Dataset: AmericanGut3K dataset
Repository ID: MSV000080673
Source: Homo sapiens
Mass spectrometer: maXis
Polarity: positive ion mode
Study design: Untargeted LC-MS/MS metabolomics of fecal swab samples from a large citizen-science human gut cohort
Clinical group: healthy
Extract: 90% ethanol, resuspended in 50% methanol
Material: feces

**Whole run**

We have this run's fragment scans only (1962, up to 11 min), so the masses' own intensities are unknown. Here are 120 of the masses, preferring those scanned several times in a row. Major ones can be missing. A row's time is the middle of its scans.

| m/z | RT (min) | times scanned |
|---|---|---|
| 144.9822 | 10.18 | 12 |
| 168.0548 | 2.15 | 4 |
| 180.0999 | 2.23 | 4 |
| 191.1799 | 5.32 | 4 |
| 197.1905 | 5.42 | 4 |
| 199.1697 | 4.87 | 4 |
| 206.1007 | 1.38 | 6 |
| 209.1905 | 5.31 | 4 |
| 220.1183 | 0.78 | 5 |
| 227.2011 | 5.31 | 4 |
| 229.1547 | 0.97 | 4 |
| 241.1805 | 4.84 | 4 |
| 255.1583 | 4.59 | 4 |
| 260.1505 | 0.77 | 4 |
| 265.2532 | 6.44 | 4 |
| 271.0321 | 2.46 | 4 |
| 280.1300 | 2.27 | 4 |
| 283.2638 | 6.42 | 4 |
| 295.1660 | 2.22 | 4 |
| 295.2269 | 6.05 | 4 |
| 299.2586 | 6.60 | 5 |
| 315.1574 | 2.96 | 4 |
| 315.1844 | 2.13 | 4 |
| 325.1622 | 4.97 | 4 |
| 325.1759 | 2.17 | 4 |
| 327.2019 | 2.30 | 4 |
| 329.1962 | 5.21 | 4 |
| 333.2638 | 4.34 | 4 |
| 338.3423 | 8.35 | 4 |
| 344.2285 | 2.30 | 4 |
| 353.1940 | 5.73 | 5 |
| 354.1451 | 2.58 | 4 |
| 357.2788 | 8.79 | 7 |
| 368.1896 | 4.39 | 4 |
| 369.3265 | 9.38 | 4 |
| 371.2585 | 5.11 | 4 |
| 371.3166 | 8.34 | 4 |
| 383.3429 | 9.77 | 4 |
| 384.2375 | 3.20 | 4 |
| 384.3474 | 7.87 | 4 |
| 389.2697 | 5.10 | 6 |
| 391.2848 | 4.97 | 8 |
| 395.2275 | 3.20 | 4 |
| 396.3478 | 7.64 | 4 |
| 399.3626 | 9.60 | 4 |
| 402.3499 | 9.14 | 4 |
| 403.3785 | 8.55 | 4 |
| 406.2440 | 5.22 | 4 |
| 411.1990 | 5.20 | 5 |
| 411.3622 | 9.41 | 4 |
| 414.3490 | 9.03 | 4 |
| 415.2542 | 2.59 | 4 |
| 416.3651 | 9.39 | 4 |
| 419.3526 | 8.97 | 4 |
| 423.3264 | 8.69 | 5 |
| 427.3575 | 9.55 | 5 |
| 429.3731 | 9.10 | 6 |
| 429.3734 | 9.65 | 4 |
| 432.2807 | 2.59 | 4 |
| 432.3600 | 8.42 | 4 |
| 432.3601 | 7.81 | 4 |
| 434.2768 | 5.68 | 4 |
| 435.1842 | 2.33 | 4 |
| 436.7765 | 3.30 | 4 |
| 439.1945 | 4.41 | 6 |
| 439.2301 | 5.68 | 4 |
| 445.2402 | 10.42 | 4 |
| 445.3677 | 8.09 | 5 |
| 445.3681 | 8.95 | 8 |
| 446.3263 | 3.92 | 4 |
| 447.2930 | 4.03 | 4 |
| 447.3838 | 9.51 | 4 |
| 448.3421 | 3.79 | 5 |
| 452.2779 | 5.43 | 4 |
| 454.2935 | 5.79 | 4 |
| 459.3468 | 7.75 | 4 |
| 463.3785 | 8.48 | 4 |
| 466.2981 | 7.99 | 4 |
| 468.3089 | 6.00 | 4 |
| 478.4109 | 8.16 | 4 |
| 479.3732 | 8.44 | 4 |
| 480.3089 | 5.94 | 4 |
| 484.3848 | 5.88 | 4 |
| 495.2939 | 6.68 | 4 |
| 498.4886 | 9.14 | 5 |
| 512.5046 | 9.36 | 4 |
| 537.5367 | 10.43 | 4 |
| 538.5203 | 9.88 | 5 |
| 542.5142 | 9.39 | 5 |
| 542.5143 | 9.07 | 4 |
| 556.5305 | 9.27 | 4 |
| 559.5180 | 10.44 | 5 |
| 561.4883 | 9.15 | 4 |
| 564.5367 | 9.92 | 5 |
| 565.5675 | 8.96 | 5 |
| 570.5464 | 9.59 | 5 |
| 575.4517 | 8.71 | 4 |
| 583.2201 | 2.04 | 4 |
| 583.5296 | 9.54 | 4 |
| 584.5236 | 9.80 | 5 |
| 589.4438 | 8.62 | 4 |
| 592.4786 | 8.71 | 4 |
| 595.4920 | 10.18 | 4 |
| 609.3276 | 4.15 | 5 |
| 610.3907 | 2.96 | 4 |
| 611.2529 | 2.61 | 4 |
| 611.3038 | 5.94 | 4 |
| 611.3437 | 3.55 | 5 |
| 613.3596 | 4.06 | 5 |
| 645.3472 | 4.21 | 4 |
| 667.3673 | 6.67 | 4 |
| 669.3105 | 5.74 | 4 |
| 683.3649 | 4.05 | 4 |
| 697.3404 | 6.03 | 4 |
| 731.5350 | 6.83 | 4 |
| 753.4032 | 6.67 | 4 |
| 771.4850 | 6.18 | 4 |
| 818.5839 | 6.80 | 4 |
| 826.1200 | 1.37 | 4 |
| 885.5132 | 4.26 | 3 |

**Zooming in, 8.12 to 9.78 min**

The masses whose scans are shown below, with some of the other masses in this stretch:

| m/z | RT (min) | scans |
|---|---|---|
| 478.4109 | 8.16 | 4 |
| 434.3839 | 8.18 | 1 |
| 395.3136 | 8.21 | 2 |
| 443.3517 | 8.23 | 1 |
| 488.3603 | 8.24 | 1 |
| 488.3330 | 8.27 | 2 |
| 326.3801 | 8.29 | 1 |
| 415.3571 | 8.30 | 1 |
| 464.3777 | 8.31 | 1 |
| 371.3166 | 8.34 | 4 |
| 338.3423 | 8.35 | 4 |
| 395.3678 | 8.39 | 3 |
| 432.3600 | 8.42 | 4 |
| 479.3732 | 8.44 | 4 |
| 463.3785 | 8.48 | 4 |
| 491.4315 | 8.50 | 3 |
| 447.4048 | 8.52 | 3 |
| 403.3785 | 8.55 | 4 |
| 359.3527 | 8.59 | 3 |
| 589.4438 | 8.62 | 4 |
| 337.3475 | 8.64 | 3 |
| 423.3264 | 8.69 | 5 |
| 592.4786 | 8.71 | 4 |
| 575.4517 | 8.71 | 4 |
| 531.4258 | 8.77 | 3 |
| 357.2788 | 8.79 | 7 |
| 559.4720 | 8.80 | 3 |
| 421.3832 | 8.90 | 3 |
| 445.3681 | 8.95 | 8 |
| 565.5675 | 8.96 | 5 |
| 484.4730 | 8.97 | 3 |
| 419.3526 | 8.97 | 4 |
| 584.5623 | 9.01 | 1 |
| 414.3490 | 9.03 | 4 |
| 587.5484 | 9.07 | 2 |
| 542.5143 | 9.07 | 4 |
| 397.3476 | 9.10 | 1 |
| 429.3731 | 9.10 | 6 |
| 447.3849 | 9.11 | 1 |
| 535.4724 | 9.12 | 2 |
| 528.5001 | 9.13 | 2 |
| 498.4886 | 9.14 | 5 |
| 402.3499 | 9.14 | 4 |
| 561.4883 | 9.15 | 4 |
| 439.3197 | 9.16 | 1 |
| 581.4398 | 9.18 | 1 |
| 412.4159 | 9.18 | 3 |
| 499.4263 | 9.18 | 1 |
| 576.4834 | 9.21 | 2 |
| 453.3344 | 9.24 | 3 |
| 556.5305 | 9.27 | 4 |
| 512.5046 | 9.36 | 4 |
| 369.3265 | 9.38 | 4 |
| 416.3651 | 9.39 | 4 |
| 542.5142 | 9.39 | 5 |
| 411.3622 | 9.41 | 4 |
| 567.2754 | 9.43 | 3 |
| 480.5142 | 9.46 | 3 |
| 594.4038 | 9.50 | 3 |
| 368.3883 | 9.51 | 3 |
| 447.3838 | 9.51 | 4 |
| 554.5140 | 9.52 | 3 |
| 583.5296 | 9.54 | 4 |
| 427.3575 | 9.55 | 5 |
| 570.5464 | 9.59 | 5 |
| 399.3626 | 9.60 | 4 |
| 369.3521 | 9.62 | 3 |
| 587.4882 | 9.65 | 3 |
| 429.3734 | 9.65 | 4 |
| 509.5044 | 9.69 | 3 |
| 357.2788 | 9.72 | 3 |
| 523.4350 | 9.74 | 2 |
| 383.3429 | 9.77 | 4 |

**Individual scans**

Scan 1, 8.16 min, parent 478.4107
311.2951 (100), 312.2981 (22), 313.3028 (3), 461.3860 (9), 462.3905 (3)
The ion is C26H56NO6+. Much of the strong signal is not assigned to this ion.

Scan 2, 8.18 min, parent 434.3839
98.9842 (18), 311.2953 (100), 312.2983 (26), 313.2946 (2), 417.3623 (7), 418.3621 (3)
The ion is C24H52NO5+. Much of the strong signal is not assigned to this ion.

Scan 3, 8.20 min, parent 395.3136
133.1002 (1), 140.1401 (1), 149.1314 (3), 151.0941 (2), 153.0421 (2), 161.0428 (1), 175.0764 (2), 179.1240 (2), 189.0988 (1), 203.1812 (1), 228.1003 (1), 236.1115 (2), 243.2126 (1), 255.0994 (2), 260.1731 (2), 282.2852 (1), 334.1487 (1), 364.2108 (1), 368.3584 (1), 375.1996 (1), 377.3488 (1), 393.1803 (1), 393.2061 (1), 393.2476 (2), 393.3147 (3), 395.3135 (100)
Tentative composition C22H44NaO4+. Another ion of the same compound would help confirm this.

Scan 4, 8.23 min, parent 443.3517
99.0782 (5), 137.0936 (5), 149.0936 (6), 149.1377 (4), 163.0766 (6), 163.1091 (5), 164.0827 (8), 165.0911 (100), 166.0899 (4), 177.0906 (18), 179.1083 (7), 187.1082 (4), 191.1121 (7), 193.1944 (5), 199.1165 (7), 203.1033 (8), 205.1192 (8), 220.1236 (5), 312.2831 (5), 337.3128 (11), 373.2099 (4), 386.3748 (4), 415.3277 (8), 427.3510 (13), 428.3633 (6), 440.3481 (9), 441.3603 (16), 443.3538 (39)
Tentative composition C29H47O3+. Likely class: Prenol lipids.
Chance of each structure for C29H48O4 [M+H-H2O]+:
  13'-carboxy-alpha-tocopherol, Cc1c(C)c2c(c(C)c1O)CCC(C)(CCCC(C)CCCC(C)CCCC(C)C(=O)O)O2 (10%)
  something else (90%)
Peaks:
  165.0911: C10H13O2+
  177.0906: C11H13O2+
  193.1944: C14H25+
  443.3538: C29H47O3+ precursor

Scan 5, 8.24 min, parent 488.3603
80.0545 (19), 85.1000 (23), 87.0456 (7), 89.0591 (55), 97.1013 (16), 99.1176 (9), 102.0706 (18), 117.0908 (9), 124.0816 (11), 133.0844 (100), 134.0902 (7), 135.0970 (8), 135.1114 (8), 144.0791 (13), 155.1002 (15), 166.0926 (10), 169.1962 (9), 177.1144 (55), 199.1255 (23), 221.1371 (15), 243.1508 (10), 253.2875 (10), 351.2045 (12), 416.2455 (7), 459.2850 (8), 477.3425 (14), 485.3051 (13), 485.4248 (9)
Tentative composition C26H50NO7+. A better scan would help confirm this.

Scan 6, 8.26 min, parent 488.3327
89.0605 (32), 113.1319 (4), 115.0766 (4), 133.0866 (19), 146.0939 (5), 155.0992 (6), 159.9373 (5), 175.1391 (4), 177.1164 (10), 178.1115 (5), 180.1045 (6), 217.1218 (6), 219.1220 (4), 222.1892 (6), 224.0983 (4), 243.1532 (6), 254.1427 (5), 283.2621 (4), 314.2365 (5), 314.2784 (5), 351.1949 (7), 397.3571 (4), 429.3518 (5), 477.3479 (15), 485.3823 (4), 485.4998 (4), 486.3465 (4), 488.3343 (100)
Tentative composition C27H47NNaO5+. Another ion of the same compound would help confirm this.

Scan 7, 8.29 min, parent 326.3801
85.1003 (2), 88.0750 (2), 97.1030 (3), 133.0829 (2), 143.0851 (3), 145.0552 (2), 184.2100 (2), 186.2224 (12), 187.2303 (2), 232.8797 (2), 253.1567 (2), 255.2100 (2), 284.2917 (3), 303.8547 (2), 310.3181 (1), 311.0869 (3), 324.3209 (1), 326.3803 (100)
By mass alone: 88.0750 C4H10NO+. Formula: undetermined. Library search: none.

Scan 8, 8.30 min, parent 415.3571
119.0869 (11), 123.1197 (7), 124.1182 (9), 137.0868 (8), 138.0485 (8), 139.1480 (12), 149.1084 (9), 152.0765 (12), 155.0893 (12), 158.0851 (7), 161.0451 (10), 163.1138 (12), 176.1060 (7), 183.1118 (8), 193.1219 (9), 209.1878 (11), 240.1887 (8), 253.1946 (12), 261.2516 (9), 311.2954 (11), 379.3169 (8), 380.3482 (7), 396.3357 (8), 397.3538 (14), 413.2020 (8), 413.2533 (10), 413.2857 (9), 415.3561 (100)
Tentative composition C28H47O2+. A better scan would help confirm this.

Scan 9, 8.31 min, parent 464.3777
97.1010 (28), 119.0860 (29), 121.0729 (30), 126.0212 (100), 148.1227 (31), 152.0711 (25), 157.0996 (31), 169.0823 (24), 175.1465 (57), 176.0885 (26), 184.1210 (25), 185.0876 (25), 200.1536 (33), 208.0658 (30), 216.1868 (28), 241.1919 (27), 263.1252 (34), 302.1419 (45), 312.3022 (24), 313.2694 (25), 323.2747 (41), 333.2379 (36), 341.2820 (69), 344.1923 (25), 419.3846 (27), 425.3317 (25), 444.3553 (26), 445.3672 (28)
By mass alone: 152.0711 C8H10NO2+, 119.0860 C9H11+, 97.1010 C7H13+. Formula: undetermined. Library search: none.

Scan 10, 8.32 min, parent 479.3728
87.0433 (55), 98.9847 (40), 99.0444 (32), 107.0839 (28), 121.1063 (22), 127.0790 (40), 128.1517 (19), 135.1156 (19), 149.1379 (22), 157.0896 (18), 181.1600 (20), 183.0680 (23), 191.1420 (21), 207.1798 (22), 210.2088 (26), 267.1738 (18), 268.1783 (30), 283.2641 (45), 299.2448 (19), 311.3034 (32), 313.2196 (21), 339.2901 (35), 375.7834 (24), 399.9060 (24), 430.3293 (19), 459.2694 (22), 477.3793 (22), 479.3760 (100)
Tentative composition C29H51O5+. Much of the strong signal is not assigned to this ion.

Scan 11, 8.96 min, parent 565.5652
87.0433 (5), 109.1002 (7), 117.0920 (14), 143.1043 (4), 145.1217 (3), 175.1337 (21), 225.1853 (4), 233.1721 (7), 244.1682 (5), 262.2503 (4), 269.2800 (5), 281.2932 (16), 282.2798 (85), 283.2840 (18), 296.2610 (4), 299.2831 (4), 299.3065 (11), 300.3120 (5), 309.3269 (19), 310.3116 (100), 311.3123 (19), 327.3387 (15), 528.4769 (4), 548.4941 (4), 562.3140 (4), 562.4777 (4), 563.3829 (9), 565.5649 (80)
Likely N-[2-(hexadecanoylamino)ethyl]octadecanamide, CCCCCCCCCCCCCCCCCC(=O)NCCNC(=O)CCCCCCCCCCCCCCC or a close isomer (C36H72N2O2, [M+H]+). Likely class: Fatty Acyls.
Peaks:
  87.0433: C4H7O2+
  117.0920: C6H13O2+
  225.1853: C14H25O2+
  282.2798: C18H36NO+
  299.3065: C18H39N2O+
  309.3269: C20H41N2+
  310.3116: C20H40NO+
  565.5649: C36H73N2O2+ precursor

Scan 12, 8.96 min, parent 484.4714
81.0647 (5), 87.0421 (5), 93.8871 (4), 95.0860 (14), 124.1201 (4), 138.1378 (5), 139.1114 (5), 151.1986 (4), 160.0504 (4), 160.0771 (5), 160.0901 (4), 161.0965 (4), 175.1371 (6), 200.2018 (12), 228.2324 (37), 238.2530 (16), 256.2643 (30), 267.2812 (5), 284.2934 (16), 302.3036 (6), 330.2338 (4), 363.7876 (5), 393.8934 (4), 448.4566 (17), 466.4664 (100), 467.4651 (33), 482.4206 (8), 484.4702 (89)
The ion is C30H62NO3+. A better scan would help confirm this.

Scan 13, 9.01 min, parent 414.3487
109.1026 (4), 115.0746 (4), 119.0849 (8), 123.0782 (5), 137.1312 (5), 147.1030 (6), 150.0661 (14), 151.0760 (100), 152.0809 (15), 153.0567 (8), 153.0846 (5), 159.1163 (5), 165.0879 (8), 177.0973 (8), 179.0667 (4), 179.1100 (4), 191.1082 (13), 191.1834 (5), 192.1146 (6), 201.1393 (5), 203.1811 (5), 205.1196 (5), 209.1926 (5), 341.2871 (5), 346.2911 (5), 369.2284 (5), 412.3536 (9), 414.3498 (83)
By mass alone: 151.0760 C9H11O2+, 119.0849 C9H11+. Formula: undetermined. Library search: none.

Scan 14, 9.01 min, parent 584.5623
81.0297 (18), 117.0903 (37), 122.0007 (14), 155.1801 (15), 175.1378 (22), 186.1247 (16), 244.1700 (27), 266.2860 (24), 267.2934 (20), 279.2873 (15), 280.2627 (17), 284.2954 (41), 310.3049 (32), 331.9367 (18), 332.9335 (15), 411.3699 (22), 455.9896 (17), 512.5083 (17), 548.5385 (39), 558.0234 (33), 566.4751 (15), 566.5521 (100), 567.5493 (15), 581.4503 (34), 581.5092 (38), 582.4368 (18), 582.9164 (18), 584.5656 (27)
The ion is C36H74NO4+.

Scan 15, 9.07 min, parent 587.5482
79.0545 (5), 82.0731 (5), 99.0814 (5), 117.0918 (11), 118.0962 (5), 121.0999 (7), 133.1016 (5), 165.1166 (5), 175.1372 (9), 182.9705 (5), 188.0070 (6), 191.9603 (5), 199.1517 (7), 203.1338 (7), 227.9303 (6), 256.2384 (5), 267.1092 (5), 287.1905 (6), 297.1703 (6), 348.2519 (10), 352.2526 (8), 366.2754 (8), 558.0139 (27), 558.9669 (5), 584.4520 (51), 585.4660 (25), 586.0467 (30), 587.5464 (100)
Tentative composition C36H72N2NaO2+. Another ion of the same compound would help confirm this. Much of the strong signal is not assigned to this ion.

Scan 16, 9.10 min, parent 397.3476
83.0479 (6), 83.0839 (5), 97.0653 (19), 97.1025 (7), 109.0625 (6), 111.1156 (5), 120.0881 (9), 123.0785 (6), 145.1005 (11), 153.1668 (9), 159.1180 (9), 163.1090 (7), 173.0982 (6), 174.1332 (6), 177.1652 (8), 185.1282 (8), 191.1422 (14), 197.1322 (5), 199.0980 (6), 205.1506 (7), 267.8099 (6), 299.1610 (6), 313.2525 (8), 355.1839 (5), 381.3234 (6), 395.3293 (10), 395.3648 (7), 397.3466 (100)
Tentative composition C28H45O+.

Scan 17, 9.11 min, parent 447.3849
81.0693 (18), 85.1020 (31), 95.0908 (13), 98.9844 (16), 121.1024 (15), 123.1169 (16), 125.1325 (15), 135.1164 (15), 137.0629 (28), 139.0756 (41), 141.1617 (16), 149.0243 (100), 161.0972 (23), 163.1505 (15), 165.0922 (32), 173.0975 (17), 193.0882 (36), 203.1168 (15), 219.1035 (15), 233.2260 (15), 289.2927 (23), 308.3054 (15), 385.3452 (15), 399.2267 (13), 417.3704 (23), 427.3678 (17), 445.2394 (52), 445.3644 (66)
Tentative composition C29H51O3+. A better scan would help confirm this.

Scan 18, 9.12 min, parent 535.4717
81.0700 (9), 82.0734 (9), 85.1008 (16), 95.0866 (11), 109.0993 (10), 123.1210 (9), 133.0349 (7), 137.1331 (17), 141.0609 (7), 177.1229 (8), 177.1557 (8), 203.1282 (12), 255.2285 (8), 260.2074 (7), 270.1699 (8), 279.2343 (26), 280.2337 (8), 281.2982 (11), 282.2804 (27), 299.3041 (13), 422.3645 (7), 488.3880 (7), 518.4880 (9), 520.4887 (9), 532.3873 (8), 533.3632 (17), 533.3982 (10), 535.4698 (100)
By mass alone: 137.1331 C10H17+, 85.1008 C6H13+, 81.0700 C6H9+. Formula: undetermined. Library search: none.

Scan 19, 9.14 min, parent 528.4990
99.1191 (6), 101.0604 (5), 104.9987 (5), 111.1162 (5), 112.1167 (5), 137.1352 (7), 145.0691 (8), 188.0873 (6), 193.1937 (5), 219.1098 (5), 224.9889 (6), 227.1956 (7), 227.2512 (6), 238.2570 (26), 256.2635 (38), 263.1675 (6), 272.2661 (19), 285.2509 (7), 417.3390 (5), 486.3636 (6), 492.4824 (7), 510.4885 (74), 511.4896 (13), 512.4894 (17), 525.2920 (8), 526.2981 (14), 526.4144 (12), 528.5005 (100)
Probably Cer 32:0;O3, C32H65NO4, as [M+H]+.

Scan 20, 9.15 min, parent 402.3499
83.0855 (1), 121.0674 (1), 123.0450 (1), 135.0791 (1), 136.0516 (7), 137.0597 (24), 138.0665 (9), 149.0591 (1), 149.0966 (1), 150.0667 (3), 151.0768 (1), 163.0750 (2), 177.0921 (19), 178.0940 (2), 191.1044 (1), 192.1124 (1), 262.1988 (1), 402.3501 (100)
By mass alone: 149.0966 C10H13O+, 138.0665 C6H8N3O+. Formula: undetermined. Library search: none.

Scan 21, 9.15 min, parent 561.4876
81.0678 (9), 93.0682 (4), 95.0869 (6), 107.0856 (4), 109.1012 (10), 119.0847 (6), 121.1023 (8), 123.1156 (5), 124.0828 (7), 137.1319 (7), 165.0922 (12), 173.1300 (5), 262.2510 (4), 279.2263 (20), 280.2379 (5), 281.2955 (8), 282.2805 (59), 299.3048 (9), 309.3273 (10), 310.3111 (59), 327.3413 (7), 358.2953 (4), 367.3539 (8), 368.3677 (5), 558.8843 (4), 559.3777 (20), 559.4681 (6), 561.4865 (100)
Tentative composition C36H65O4+. A better scan would help confirm this. Much of the strong signal is not assigned to this ion.

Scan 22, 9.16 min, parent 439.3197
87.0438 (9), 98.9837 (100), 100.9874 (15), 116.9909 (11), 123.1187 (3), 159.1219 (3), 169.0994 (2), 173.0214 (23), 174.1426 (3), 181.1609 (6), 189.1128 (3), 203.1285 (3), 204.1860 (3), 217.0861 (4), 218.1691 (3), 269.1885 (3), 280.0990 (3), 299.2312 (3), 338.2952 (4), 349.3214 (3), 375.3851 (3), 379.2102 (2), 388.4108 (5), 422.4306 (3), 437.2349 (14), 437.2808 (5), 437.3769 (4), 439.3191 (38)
Tentative composition C27H44NaO3+. Another ion of the same compound would help confirm this.
Peaks:
  87.0438: C4H7O2+
  173.0214: C8H6NaO3+
  439.3191: C27H44NaO3+ precursor

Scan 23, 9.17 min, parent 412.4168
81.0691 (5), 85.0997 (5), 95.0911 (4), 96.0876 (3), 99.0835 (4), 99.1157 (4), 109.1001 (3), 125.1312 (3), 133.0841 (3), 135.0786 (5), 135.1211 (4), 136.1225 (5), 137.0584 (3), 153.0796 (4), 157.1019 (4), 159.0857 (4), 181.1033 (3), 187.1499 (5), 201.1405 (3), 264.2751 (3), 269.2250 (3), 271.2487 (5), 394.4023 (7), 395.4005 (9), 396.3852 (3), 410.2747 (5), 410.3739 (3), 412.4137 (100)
The ion is C26H54NO2+. A better scan would help confirm this.

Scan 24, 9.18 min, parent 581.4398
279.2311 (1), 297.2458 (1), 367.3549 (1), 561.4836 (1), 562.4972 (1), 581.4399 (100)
The ion is C32H62NaO7+. Another ion of the same compound would help confirm this.

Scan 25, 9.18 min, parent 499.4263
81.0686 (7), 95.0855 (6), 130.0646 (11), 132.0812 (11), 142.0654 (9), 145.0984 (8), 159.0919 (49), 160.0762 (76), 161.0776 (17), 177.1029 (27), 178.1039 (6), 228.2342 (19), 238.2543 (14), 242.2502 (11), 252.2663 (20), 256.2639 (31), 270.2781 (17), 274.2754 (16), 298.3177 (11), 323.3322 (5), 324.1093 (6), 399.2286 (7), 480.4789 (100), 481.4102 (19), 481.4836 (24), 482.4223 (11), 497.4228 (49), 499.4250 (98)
The ion is C32H55N2O2+. A better scan would help confirm this.

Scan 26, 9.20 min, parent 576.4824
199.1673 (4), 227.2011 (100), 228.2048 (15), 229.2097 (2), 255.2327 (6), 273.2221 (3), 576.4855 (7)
Tentatively CCCCCCCCCCCC(=O)OCCOCCOCCOCCOC(=O)CCCCCCCCCCC or a related isomer (C32H62O7, [M+NH4]+). Likely class: Glycerolipids.
Peaks:
  227.2011: C14H27O2+
  255.2327: C16H31O2+
  576.4855: C32H66NO7+ precursor

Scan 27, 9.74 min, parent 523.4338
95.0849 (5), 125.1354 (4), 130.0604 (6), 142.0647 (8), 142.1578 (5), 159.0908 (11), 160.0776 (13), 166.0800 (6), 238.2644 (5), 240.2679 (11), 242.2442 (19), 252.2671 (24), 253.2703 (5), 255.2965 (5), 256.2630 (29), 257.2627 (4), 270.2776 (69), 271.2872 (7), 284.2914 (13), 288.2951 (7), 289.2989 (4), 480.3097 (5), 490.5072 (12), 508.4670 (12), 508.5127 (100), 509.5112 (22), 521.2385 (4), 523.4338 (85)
By mass alone: 142.0647 C10H8N+, 95.0849 C7H11+. Formula: undetermined. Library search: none.

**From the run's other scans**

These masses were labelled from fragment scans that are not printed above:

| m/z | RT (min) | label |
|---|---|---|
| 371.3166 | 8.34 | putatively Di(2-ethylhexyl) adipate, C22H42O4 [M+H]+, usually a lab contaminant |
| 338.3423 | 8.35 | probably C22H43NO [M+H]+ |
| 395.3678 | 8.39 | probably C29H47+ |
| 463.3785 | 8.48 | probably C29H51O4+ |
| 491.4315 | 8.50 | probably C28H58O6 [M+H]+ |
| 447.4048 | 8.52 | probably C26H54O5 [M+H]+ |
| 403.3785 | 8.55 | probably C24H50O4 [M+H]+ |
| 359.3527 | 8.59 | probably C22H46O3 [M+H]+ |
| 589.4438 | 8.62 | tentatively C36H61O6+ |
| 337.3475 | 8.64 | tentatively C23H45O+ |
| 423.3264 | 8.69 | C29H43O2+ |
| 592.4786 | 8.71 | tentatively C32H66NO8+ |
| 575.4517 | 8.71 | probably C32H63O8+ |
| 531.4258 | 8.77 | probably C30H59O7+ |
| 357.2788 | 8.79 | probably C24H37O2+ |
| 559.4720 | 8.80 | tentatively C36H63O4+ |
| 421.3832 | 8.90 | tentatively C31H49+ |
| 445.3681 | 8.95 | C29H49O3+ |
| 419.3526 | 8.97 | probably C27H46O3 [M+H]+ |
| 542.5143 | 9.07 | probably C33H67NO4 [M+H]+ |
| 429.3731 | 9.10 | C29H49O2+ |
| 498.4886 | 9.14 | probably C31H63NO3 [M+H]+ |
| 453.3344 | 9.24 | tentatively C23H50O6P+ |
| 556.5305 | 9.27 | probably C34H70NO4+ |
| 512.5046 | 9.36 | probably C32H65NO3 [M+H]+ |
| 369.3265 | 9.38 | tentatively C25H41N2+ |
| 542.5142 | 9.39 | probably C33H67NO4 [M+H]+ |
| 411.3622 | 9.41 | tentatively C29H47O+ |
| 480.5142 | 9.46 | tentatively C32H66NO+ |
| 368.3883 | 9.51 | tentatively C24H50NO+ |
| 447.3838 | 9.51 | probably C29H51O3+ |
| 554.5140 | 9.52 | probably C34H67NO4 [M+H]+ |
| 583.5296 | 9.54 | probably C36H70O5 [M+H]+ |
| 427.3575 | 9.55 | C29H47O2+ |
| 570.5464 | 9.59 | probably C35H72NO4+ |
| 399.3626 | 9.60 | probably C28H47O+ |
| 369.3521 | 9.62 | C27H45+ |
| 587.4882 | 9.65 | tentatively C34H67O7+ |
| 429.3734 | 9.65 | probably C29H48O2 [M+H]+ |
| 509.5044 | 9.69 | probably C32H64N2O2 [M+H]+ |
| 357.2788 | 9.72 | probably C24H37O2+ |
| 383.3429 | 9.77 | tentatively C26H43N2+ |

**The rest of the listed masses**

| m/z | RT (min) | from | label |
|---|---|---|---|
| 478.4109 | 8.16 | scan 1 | probably C26H56NO6+ (the spectrum may be mixed) |
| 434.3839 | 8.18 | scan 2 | probably C24H52NO5+ (the spectrum may be mixed) |
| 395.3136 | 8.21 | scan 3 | tentatively C22H44NaO4+ |
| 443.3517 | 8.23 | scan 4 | tentatively C29H47O3+ |
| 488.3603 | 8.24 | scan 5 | tentatively C26H50NO7+ |
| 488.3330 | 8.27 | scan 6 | tentatively C27H47NNaO5+ |
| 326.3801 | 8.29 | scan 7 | unknown |
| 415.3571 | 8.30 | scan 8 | tentatively C28H47O2+ |
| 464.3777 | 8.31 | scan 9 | unknown |
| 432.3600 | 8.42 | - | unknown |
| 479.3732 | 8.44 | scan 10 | tentatively C29H51O5+ (the spectrum may be mixed) |
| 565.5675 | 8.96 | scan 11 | likely N-[2-(hexadecanoylamino)ethyl]octadecanamide or an isomer, C36H72N2O2 [M+H]+, usually a lab contaminant |
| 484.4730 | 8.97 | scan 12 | probably C30H62NO3+ |
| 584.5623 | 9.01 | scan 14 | probably C36H74NO4+ |
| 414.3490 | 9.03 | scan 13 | unknown |
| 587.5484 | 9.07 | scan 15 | tentatively C36H72N2NaO2+ (the spectrum may be mixed) |
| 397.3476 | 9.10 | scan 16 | tentatively C28H45O+ |
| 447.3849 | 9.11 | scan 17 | tentatively C29H51O3+ |
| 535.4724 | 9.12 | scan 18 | unknown |
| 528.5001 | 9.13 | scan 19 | likely Cer 32:0;O3, C32H65NO4 [M+H]+ |
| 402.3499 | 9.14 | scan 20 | unknown |
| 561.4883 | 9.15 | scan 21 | tentatively C36H65O4+ (the spectrum may be mixed) |
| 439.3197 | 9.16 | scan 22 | tentatively C27H44NaO3+ |
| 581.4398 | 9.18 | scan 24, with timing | probably [M+Na]+ of the molecule that gives 576.4834 (C32H62O7), usually a lab contaminant |
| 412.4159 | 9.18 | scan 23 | probably C26H54NO2+ |
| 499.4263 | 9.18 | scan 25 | probably C32H55N2O2+ |
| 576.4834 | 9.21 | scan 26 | tentatively CCCCCCCCCCCC(=O)OCCOCCOCCOCCOC(=O)CCCCCCCCCCC or an isomer, C32H62O7 [M+NH4]+, usually a lab contaminant |
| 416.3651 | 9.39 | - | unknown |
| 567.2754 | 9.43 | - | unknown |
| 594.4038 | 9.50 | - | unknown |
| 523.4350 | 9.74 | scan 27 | unknown |

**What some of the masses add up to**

- At 9.21 min, 2 masses probably come from one molecule, tentatively CCCCCCCCCCCC(=O)OCCOCCOCCOCCOC(=O)CCCCCCCCCCC or an isomer (C32H62O7), usually a lab contaminant: 576.4834 [M+NH4]+ and 581.4398 [M+Na]+.